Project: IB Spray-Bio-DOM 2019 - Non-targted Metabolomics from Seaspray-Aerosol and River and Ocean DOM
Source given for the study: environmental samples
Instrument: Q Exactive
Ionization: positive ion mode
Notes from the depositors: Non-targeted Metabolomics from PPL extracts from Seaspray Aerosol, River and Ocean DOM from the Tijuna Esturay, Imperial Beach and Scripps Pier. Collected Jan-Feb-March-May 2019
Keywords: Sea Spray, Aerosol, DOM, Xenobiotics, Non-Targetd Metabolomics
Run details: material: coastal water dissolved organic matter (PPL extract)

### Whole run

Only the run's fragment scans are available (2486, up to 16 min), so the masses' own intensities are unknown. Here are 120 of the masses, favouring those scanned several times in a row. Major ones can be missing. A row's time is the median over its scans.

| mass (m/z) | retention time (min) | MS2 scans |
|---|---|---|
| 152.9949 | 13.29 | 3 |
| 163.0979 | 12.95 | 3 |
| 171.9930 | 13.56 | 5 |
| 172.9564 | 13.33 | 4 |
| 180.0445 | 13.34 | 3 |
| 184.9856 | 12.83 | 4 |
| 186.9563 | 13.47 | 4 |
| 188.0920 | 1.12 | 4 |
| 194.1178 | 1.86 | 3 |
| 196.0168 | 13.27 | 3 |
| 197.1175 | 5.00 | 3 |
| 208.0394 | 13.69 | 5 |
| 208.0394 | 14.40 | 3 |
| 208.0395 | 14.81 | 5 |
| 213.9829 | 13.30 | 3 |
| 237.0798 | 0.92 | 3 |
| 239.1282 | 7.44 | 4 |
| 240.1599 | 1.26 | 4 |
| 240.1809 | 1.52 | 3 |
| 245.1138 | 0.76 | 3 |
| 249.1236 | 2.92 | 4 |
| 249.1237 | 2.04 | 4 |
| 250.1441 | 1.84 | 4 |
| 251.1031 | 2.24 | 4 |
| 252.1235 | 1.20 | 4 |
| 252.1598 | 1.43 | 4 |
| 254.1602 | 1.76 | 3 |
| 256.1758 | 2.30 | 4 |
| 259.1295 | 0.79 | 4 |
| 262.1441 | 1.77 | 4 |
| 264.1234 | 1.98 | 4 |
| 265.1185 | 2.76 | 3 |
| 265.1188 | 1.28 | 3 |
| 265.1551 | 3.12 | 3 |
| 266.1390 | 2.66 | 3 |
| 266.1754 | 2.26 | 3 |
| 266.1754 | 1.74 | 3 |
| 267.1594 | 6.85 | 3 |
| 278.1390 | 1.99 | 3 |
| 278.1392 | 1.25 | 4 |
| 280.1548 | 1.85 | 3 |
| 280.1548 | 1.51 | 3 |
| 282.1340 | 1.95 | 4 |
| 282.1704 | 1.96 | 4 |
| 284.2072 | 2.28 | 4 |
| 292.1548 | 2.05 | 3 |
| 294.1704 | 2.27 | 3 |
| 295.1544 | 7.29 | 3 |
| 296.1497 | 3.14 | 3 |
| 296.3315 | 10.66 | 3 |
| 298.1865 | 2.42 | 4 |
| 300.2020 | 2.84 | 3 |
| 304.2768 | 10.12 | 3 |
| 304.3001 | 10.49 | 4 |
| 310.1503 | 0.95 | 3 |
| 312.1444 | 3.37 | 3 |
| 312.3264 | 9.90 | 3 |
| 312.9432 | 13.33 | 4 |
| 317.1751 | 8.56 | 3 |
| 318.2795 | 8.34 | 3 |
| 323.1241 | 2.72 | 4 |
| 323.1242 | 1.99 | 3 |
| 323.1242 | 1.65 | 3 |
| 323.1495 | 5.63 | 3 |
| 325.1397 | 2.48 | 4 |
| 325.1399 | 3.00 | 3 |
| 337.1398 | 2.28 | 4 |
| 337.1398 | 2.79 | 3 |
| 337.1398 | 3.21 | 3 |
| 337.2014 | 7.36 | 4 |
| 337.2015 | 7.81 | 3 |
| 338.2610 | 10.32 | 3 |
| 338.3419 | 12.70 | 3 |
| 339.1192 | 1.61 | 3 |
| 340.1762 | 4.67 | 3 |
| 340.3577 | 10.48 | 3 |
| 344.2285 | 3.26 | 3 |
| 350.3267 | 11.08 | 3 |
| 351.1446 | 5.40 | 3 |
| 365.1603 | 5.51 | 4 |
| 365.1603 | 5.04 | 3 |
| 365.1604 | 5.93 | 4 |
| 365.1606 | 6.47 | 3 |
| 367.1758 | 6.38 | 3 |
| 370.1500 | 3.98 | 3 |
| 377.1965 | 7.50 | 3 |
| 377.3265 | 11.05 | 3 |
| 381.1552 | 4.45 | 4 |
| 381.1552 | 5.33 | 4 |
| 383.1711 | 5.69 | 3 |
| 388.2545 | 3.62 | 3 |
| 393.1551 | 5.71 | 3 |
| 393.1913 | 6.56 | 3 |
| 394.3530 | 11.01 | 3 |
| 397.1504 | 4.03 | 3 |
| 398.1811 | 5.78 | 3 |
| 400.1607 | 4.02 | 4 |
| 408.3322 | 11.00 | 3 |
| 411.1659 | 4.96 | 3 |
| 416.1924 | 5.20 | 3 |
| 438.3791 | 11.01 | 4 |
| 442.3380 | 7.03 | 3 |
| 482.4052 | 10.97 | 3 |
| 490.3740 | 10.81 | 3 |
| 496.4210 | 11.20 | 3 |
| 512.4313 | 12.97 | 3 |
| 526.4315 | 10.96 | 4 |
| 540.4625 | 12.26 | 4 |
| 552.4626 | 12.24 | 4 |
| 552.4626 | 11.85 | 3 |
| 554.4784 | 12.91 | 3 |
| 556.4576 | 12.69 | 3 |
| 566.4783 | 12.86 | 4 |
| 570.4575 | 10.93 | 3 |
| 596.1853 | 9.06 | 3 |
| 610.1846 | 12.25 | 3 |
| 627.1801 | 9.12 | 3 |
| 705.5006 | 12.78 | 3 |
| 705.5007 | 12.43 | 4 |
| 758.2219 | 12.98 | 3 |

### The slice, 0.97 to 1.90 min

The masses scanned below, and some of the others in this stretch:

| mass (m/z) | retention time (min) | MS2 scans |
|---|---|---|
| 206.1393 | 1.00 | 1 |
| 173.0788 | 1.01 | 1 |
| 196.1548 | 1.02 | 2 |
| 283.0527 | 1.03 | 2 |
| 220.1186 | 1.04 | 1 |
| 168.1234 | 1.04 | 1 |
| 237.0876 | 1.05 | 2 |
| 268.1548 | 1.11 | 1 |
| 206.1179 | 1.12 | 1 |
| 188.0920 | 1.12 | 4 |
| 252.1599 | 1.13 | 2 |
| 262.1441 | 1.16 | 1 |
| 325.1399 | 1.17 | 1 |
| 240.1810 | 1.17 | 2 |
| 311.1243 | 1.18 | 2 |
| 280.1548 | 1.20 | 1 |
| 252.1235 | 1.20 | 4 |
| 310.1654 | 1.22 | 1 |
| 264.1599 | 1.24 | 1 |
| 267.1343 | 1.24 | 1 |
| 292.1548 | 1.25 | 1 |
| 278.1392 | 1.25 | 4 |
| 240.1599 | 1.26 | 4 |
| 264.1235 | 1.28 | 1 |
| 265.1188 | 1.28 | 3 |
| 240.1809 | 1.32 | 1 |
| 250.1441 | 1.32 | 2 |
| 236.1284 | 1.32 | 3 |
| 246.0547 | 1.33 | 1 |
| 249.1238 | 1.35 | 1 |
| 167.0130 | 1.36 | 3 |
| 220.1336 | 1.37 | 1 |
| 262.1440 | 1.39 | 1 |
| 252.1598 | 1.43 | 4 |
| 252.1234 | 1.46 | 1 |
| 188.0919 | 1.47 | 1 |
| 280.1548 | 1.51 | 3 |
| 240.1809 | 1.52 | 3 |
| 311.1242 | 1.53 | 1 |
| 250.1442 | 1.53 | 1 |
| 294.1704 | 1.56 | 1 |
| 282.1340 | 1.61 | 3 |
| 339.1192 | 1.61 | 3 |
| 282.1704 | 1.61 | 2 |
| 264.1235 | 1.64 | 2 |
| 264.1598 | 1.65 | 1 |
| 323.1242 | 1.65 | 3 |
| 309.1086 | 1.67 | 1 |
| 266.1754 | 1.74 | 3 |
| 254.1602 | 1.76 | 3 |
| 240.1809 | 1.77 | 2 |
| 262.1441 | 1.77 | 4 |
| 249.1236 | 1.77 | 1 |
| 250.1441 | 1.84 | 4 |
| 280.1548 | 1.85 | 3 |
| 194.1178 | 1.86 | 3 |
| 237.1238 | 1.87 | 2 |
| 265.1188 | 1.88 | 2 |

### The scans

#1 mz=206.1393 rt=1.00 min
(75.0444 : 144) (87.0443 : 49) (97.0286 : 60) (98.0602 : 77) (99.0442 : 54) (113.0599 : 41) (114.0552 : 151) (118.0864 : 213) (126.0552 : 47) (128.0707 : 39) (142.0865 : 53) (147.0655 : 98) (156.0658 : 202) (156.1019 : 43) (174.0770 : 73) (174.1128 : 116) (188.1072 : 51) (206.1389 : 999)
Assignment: Ion formula C9H20NO4+; adduct and structure open.
Peak assignments: 75.0444 C3H7O2+; 87.0443 C4H7O2+; 97.0286 C5H5O2+; 98.0602 C5H8NO+; 99.0442 C5H7O2+; 113.0599 C6H9O2+; 118.0864 C5H12NO2+; 126.0552 C6H8NO2+; 128.0707 C6H10NO2+; 142.0865 C7H12NO2+; 147.0655 C6H11O4+; 156.1019 C8H14NO2+; 174.1128 C8H16NO3+; 206.1389 C9H20NO4+ precursor

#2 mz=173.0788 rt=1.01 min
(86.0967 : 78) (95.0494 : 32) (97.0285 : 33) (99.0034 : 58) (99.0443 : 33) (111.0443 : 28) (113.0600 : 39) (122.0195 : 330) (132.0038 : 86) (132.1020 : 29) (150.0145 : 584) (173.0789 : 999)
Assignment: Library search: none. No formula scored well. Fragments with one fitting formula: 99.0443 C5H7O2+, 97.0285 C5H5O2+.

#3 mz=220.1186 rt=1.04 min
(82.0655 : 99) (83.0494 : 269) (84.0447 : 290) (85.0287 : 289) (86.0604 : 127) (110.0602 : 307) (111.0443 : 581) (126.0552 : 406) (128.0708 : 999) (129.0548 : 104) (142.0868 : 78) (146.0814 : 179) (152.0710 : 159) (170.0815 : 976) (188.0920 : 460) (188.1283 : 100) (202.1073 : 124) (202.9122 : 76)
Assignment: Likely formula C9H17NO5 ([M+H]+, ion C9H18NO5+). Class: Organooxygen compounds.
Peak assignments: 82.0655 C5H8N+; 83.0494 C5H7O+; 84.0447 C4H6NO+; 85.0287 C4H5O2+; 86.0604 C4H8NO+; 110.0602 C6H8NO+; 111.0443 C6H7O2+; 126.0552 C6H8NO2+; 128.0708 C6H10NO2+; 129.0548 C6H9O3+; 142.0868 C7H12NO2+; 146.0814 C6H12NO3+; 152.0710 C8H10NO2+; 170.0815 C8H12NO3+; 188.0920 C8H14NO4+; 202.1073 C9H16NO4+

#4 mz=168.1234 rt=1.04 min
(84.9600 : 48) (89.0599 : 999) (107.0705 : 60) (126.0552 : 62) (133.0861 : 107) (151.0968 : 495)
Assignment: Likely Triethylene glycol, OCCOCCOCCO (C6H14O4, [M+NH4]+). Class: Organooxygen compounds.
Candidates for C6H14O4 [M+NH4]+, with the chance of each: Triethylene glycol, OCCOCCOCCO, p=0.80; other, p=0.20
Peak assignments: 89.0599 C4H9O2+ (piece *CCOCCO); 107.0705 C4H11O3+ (piece *OCCOCCO); 133.0861 C6H13O3+; 151.0968 C6H15O4+

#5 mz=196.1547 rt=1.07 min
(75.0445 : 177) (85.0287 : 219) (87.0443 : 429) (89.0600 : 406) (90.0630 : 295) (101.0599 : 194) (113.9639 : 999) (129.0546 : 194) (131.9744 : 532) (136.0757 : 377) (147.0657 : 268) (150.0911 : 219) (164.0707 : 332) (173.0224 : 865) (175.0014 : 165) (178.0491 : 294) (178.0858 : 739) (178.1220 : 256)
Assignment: Ion formula probably C8H22NO4+. Another ion of the same compound would help confirm this.

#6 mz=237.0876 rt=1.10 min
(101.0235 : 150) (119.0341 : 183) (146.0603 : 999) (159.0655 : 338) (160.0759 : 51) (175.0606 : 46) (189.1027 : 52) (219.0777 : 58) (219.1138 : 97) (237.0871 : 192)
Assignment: Ion formula C11H13N2O4+; adduct and structure open.
Candidates for C11H12N2O4 [M+H]+, with the chance of each: 3-(3-hydroxy-2-oxo-2,3-dihydro-1H-indol-3-yl)-alanine, NC(CC1(O)C(=O)Nc2ccccc21)C(=O)O, p=0.13; other, p=0.87
Peak assignments: 101.0235 C4H5O3+; 119.0341 C4H7O4+; 146.0603 C9H8NO+; 159.0655 C7H11O4+; 160.0759 C10H10NO+; 219.0777 C11H11N2O3+; 237.0871 C11H13N2O4+ precursor

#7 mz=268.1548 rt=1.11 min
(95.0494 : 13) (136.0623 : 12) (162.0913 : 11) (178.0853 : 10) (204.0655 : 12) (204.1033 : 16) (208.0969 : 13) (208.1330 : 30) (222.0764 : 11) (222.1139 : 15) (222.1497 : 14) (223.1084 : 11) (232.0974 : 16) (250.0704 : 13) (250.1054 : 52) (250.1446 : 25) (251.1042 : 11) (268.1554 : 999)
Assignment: Likely formula C14H21NO4 ([M+H]+, ion C14H22NO4+).
Candidates for C14H21NO4 [M+H]+, with the chance of each: 3,5-diethoxycarbonyl-1,4-dihydrocollidine, CCOC(=O)C1=C(C)NC(C)=C(C(=O)OCC)C1C, p=0.31; Aspersitin, CCC(C)C(=O)C1=C(N)C(C)(O)C(=O)C(C)=C1OC, p=0.04; other, p=0.65
Peak assignments: 95.0494 C6H7O+; 162.0913 C10H12NO+; 208.0969 C11H14NO3+; 208.1330 C12H18NO2+; 222.1497 C13H20NO2+; 250.1446 C14H20NO3+; 268.1554 C14H22NO4+ precursor

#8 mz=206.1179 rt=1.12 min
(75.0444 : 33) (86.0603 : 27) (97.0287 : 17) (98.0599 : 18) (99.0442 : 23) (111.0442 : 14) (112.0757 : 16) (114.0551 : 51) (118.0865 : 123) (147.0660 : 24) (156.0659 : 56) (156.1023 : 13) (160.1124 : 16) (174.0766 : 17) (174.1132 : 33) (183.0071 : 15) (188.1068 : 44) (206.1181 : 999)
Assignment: Ion formula C12H16NO2+; adduct and structure open.
Peak assignments: 75.0444 C3H7O2+; 86.0603 C4H8NO+; 97.0287 C5H5O2+; 98.0599 C5H8NO+; 99.0442 C5H7O2+; 111.0442 C6H7O2+; 112.0757 C6H10NO+; 114.0551 C5H8NO2+; 118.0865 C5H12NO2+; 156.1023 C8H14NO2+; 160.1124 C11H14N+; 188.1068 C12H14NO+; 206.1181 C12H16NO2+ precursor

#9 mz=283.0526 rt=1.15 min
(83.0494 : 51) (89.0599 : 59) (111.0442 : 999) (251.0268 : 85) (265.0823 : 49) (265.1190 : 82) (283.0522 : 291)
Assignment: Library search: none. Formula candidates: C17H12ClO2+ 0.14. Fragments with one fitting formula: 89.0599 C4H9O2+, 83.0494 C5H7O+.

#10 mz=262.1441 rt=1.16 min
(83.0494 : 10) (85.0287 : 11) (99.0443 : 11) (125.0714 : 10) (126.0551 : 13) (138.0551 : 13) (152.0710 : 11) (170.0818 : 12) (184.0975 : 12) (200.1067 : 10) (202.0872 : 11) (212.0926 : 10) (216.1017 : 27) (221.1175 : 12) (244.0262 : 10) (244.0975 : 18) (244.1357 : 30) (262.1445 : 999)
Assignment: Ion formula probably C15H20NO3+.
Peak assignments: 83.0494 C5H7O+; 85.0287 C4H5O2+; 99.0443 C5H7O2+; 126.0551 C6H8NO2+; 138.0551 C7H8NO2+; 152.0710 C8H10NO2+; 170.0818 C8H12NO3+; 184.0975 C9H14NO3+; 200.1067 C13H14NO+; 202.0872 C12H12NO2+; 216.1017 C13H14NO2+; 221.1175 C13H17O3+; 262.1445 C15H20NO3+ precursor

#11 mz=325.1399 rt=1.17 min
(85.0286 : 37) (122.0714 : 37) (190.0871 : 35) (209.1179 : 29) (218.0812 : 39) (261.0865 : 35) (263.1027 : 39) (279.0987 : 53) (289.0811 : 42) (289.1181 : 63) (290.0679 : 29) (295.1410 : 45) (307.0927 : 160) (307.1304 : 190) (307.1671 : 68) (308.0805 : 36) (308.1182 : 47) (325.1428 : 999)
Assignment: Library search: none. No formula scored well. Precursor loses H2O to 307.1304, 2 H2O to 289.1181, C2H6O to 279.0987. Fragments with one fitting formula: 122.0714 C6H8N3+, 85.0286 C4H5O2+.

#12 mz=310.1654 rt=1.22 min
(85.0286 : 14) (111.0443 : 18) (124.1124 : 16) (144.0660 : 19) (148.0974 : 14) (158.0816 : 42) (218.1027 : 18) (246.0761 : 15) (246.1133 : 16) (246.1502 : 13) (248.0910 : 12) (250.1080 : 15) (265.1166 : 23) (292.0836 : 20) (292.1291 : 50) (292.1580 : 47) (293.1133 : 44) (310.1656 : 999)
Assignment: Ion formula probably C16H24NO5+.
Peak assignments: 85.0286 C4H5O2+; 111.0443 C6H7O2+; 124.1124 C8H14N+; 144.0660 C6H10NO3+; 148.0974 C6H14NO3+; 158.0816 C7H12NO3+; 218.1027 C9H16NO5+; 246.1133 C14H16NO3+; 246.1502 C15H20NO2+; 248.0910 C13H14NO4+; 250.1080 C13H16NO4+; 310.1656 C16H24NO5+ precursor

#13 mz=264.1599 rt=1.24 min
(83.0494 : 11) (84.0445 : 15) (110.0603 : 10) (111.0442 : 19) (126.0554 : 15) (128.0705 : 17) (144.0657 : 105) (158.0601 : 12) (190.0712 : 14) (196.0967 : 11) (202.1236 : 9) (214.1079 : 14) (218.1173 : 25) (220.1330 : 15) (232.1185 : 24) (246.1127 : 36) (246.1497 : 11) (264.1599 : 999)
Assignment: Ion formula C15H22NO3+; adduct and structure open.
Peak assignments: 83.0494 C5H7O+; 84.0445 C4H6NO+; 110.0603 C6H8NO+; 111.0442 C6H7O2+; 126.0554 C6H8NO2+; 128.0705 C6H10NO2+; 144.0657 C6H10NO3+; 196.0967 C10H14NO3+; 202.1236 C13H16NO+; 218.1173 C13H16NO2+; 220.1330 C13H18NO2+; 246.1497 C15H20NO2+; 264.1599 C15H22NO3+ precursor

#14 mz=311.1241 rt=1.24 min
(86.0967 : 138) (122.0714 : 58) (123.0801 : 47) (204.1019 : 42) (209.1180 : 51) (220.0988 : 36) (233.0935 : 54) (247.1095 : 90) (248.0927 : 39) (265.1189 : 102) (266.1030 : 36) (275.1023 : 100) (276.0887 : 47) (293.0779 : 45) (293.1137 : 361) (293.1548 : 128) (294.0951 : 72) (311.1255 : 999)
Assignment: Likely formula C14H18N2O6 ([M+H]+, ion C14H19N2O6+).
Peak assignments: 86.0967 C5H12N+; 123.0801 C8H11O+; 204.1019 C12H14NO2+; 209.1180 C12H17O3+; 248.0927 C13H14NO4+; 265.1189 C13H17N2O4+; 266.1030 C13H16NO5+; 275.1023 C14H15N2O4+; 293.1137 C14H17N2O5+; 311.1255 C14H19N2O6+ precursor

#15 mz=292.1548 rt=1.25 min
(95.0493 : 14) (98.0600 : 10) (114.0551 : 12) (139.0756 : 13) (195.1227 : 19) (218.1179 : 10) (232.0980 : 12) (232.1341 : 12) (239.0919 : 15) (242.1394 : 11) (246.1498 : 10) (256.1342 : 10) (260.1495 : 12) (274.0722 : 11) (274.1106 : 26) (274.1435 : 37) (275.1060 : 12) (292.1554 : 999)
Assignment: Ion formula C16H22NO4+; adduct and structure open.
Candidates for C16H21NO4 [M+H]+, with the chance of each: 4-cyano-4-(3,4-dimethoxyphenyl)-5-methylhexanoic acid, COc1ccc(C(C#N)(CCC(=O)O)C(C)C)cc1OC, p=0.32; other, p=0.68
Peak assignments: 95.0493 C6H7O+; 98.0600 C5H8NO+; 114.0551 C5H8NO2+; 139.0756 C8H11O2+; 218.1179 C13H16NO2+; 232.0980 C13H14NO3+; 232.1341 C14H18NO2+; 242.1394 C12H20NO4+; 246.1498 C15H20NO2+; 256.1342 C16H18NO2+; 274.1435 C16H20NO3+; 292.1554 C16H22NO4+ precursor

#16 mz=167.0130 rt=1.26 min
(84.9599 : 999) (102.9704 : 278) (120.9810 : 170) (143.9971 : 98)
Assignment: Likely inorganic or metal-containing ion.

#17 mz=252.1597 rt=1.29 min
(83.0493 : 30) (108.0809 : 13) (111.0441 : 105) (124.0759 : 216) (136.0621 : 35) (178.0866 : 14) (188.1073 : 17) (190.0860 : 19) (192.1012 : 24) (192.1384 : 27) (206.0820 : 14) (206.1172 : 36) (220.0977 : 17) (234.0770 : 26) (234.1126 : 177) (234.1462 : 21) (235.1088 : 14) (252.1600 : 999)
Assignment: Ion formula probably C14H22NO3+.
Peak assignments: 83.0493 C5H7O+; 108.0809 C7H10N+; 111.0441 C6H7O2+; 124.0759 C7H10NO+; 178.0866 C10H12NO2+; 188.1073 C12H14NO+; 190.0860 C11H12NO2+; 192.1012 C11H14NO2+; 192.1384 C12H18NO+; 206.1172 C12H16NO2+; 252.1600 C14H22NO3+ precursor

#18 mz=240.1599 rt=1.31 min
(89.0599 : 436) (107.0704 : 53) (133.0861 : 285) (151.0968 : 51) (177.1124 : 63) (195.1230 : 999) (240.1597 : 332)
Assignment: Ion formula probably C13H22NO3+. A better scan would help confirm this.

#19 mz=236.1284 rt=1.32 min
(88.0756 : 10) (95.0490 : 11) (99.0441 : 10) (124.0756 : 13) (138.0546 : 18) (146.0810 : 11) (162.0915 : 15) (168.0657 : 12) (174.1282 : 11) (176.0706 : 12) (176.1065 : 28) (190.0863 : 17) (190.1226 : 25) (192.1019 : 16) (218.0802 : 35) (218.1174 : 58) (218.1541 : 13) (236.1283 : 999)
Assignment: Ion formula C13H18NO3+; adduct and structure open.
Peak assignments: 88.0756 C4H10NO+; 95.0490 C6H7O+; 99.0441 C5H7O2+; 124.0756 C7H10NO+; 138.0546 C7H8NO2+; 146.0810 C6H12NO3+; 162.0915 C10H12NO+; 168.0657 C8H10NO3+; 174.1282 C12H16N+; 176.0706 C10H10NO2+; 176.1065 C11H14NO+; 190.0863 C11H12NO2+; 190.1226 C12H16NO+; 192.1019 C11H14NO2+; 218.1174 C13H16NO2+; 236.1283 C13H18NO3+ precursor

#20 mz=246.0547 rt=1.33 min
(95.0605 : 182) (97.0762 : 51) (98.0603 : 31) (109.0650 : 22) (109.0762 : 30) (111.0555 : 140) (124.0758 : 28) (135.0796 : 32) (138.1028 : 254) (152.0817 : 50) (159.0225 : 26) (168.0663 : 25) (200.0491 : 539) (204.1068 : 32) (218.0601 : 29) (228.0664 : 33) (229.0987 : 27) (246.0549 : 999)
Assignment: Ion formula probably C8H12N3O4S+.
Peak assignments: 95.0605 C5H7N2+; 97.0762 C5H9N2+; 98.0603 C5H8NO+; 109.0650 C7H9O+; 109.0762 C6H9N2+; 111.0555 C5H7N2O+; 124.0758 C7H10NO+; 138.1028 C7H12N3+; 152.0817 C7H10N3O+; 159.0225 C5H7N2O2S+; 168.0663 C8H10NO3+; 200.0491 C7H10N3O2S+; 218.0601 C7H12N3O3S+; 246.0549 C8H12N3O4S+ precursor

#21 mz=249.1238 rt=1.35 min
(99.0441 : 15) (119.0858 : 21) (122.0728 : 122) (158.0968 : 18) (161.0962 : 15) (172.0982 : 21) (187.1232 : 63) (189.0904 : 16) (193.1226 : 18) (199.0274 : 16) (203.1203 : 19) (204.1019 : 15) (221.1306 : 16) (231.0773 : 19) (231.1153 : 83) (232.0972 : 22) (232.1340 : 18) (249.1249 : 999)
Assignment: Ion formula probably C13H17N2O3+.
Peak assignments: 99.0441 C5H7O2+; 119.0858 C9H11+; 122.0728 C8H10O+•; 158.0968 C11H12N+; 161.0962 C11H13O+; 187.1232 C12H15N2+; 189.0904 C12H13O2+; 193.1226 C12H17O2+; 204.1019 C12H14NO2+; 232.0972 C13H14NO3+; 249.1249 C13H17N2O3+ precursor

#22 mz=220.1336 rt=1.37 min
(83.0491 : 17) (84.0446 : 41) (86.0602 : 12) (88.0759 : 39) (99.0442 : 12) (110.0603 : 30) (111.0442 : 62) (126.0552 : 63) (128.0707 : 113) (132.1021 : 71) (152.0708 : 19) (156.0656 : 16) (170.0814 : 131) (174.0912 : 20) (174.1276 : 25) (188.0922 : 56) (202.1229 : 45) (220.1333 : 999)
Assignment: Likely formula C13H17NO2 ([M+H]+, ion C13H18NO2+).
Peak assignments: 83.0491 C5H7O+; 84.0446 C4H6NO+; 86.0602 C4H8NO+; 88.0759 C4H10NO+; 99.0442 C5H7O2+; 110.0603 C6H8NO+; 111.0442 C6H7O2+; 126.0552 C6H8NO2+; 128.0707 C6H10NO2+; 132.1021 C6H14NO2+; 152.0708 C8H10NO2+; 174.0912 C11H12NO+; 174.1276 C12H16N+; 202.1229 C13H16NO+; 220.1333 C13H18NO2+ precursor

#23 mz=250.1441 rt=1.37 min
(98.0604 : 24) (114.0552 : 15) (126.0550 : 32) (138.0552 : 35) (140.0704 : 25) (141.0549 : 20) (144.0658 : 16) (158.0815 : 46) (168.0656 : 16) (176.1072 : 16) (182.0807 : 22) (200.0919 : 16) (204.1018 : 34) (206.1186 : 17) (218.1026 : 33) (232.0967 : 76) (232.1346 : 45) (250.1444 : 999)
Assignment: Ion formula C14H20NO3+; adduct and structure open.
Peak assignments: 98.0604 C5H8NO+; 114.0552 C5H8NO2+; 126.0550 C6H8NO2+; 138.0552 C7H8NO2+; 140.0704 C7H10NO2+; 141.0549 C7H9O3+; 144.0658 C6H10NO3+; 158.0815 C7H12NO3+; 168.0656 C8H10NO3+; 176.1072 C11H14NO+; 182.0807 C9H12NO3+; 204.1018 C12H14NO2+; 206.1186 C12H16NO2+; 250.1444 C14H20NO3+ precursor

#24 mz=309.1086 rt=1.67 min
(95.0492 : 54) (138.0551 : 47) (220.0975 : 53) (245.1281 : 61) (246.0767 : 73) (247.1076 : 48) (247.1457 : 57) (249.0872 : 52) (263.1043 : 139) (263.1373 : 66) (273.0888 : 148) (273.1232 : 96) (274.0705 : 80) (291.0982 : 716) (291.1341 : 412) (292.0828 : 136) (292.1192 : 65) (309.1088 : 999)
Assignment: Ion formula C14H17N2O6+; adduct and structure open.
Peak assignments: 95.0492 C6H7O+; 138.0551 C7H8NO2+; 220.0975 C12H14NO3+; 246.0767 C13H12NO4+; 247.1076 C13H15N2O3+; 249.0872 C12H13N2O4+; 274.0705 C14H12NO5+; 291.0982 C14H15N2O5+; 292.0828 C14H14NO6+; 309.1088 C14H17N2O6+ precursor

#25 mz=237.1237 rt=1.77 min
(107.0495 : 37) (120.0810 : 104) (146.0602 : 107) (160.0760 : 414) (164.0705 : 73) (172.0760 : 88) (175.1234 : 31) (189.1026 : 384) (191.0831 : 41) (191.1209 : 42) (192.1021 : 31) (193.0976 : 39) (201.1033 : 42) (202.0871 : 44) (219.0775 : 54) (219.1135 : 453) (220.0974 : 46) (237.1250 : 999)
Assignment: Ion formula C12H17N2O3+; adduct and structure open.
Peak assignments: 107.0495 C7H7O+; 120.0810 C8H10N+; 146.0602 C9H8NO+; 160.0760 C10H10NO+; 164.0705 C9H10NO2+; 172.0760 C11H10NO+; 175.1234 C11H15N2+; 189.1026 C11H13N2O+; 192.1021 C11H14NO2+; 193.0976 C10H13N2O2+; 201.1033 C12H13N2O+; 202.0871 C12H12NO2+; 219.1135 C12H15N2O2+; 220.0974 C12H14NO3+; 237.1250 C12H17N2O3+ precursor

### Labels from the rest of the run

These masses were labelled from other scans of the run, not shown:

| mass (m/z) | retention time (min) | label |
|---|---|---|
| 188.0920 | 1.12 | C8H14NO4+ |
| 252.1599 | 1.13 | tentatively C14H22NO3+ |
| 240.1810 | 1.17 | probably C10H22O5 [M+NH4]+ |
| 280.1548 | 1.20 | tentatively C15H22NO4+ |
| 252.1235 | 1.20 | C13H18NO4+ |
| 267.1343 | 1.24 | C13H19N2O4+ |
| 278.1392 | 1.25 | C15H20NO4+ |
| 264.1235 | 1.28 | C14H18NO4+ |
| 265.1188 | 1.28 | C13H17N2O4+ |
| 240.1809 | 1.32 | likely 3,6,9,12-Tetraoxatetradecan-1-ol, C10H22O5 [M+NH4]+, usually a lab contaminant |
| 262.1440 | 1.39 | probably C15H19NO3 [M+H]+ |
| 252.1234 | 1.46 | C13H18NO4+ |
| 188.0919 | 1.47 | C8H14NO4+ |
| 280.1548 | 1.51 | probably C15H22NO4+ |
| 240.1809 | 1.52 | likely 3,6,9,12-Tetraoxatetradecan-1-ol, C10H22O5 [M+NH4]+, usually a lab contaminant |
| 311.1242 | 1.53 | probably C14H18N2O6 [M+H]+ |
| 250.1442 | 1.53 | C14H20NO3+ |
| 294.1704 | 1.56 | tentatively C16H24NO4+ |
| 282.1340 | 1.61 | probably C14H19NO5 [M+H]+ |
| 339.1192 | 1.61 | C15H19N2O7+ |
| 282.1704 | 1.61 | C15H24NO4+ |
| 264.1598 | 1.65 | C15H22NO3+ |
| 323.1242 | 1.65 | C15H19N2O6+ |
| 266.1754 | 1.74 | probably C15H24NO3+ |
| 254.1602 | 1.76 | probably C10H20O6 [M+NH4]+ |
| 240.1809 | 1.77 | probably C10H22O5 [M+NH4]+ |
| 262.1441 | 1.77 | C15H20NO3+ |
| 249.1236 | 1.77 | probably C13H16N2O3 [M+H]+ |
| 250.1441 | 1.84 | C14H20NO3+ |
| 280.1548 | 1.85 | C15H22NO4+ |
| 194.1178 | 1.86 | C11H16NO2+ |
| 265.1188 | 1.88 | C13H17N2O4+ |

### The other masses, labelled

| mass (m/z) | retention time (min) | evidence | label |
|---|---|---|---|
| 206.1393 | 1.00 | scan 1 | C9H20NO4+ |
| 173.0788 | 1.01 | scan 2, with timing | probably [M+Na]+ of the molecule that gives 168.1234 (likely Triethylene glycol), usually a lab contaminant |
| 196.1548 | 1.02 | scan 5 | tentatively C8H22NO4+ |
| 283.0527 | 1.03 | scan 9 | unlabelled |
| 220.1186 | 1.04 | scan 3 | probably C9H17NO5 [M+H]+ |
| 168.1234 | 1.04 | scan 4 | likely Triethylene glycol, C6H14O4 [M+NH4]+, usually a lab contaminant |
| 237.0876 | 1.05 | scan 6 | C11H13N2O4+ |
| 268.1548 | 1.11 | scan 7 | probably C14H21NO4 [M+H]+ |
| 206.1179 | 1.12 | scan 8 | C12H16NO2+ |
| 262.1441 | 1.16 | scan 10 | tentatively C15H20NO3+ |
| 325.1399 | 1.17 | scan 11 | unlabelled |
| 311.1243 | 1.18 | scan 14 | probably C14H18N2O6 [M+H]+ |
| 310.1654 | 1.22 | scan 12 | tentatively C16H24NO5+ |
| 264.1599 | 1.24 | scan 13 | C15H22NO3+ |
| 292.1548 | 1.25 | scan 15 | C16H22NO4+ |
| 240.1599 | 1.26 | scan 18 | tentatively C13H22NO3+ |
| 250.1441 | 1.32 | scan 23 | C14H20NO3+ |
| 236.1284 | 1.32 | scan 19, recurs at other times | C13H18NO3+ (perhaps background, or a peak's tail) |
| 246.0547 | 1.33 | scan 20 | tentatively C8H12N3O4S+ |
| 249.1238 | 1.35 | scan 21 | tentatively C13H17N2O3+ |
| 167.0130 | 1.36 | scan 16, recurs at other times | probably an inorganic or metal-containing ion (perhaps background, or a peak's tail) |
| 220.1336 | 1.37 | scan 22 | probably C13H17NO2 [M+H]+ |
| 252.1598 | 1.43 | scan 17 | tentatively C14H22NO3+ |
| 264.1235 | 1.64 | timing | probably [M+H-H2O]+ of the molecule that gives 282.1340 (C14H19NO5) |
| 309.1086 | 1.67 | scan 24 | C14H17N2O6+ |
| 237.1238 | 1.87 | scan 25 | C12H17N2O3+ |

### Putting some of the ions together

- At 1.04 min, 2 masses probably come from one molecule, likely Triethylene glycol (C6H14O4), usually a lab contaminant: 168.1234 [M+NH4]+ and 173.0788 [M+Na]+.
- At 1.61 min, 2 masses probably come from one molecule, C14H19NO5: 282.1340 [M+H]+ and 264.1235 [M+H-H2O]+.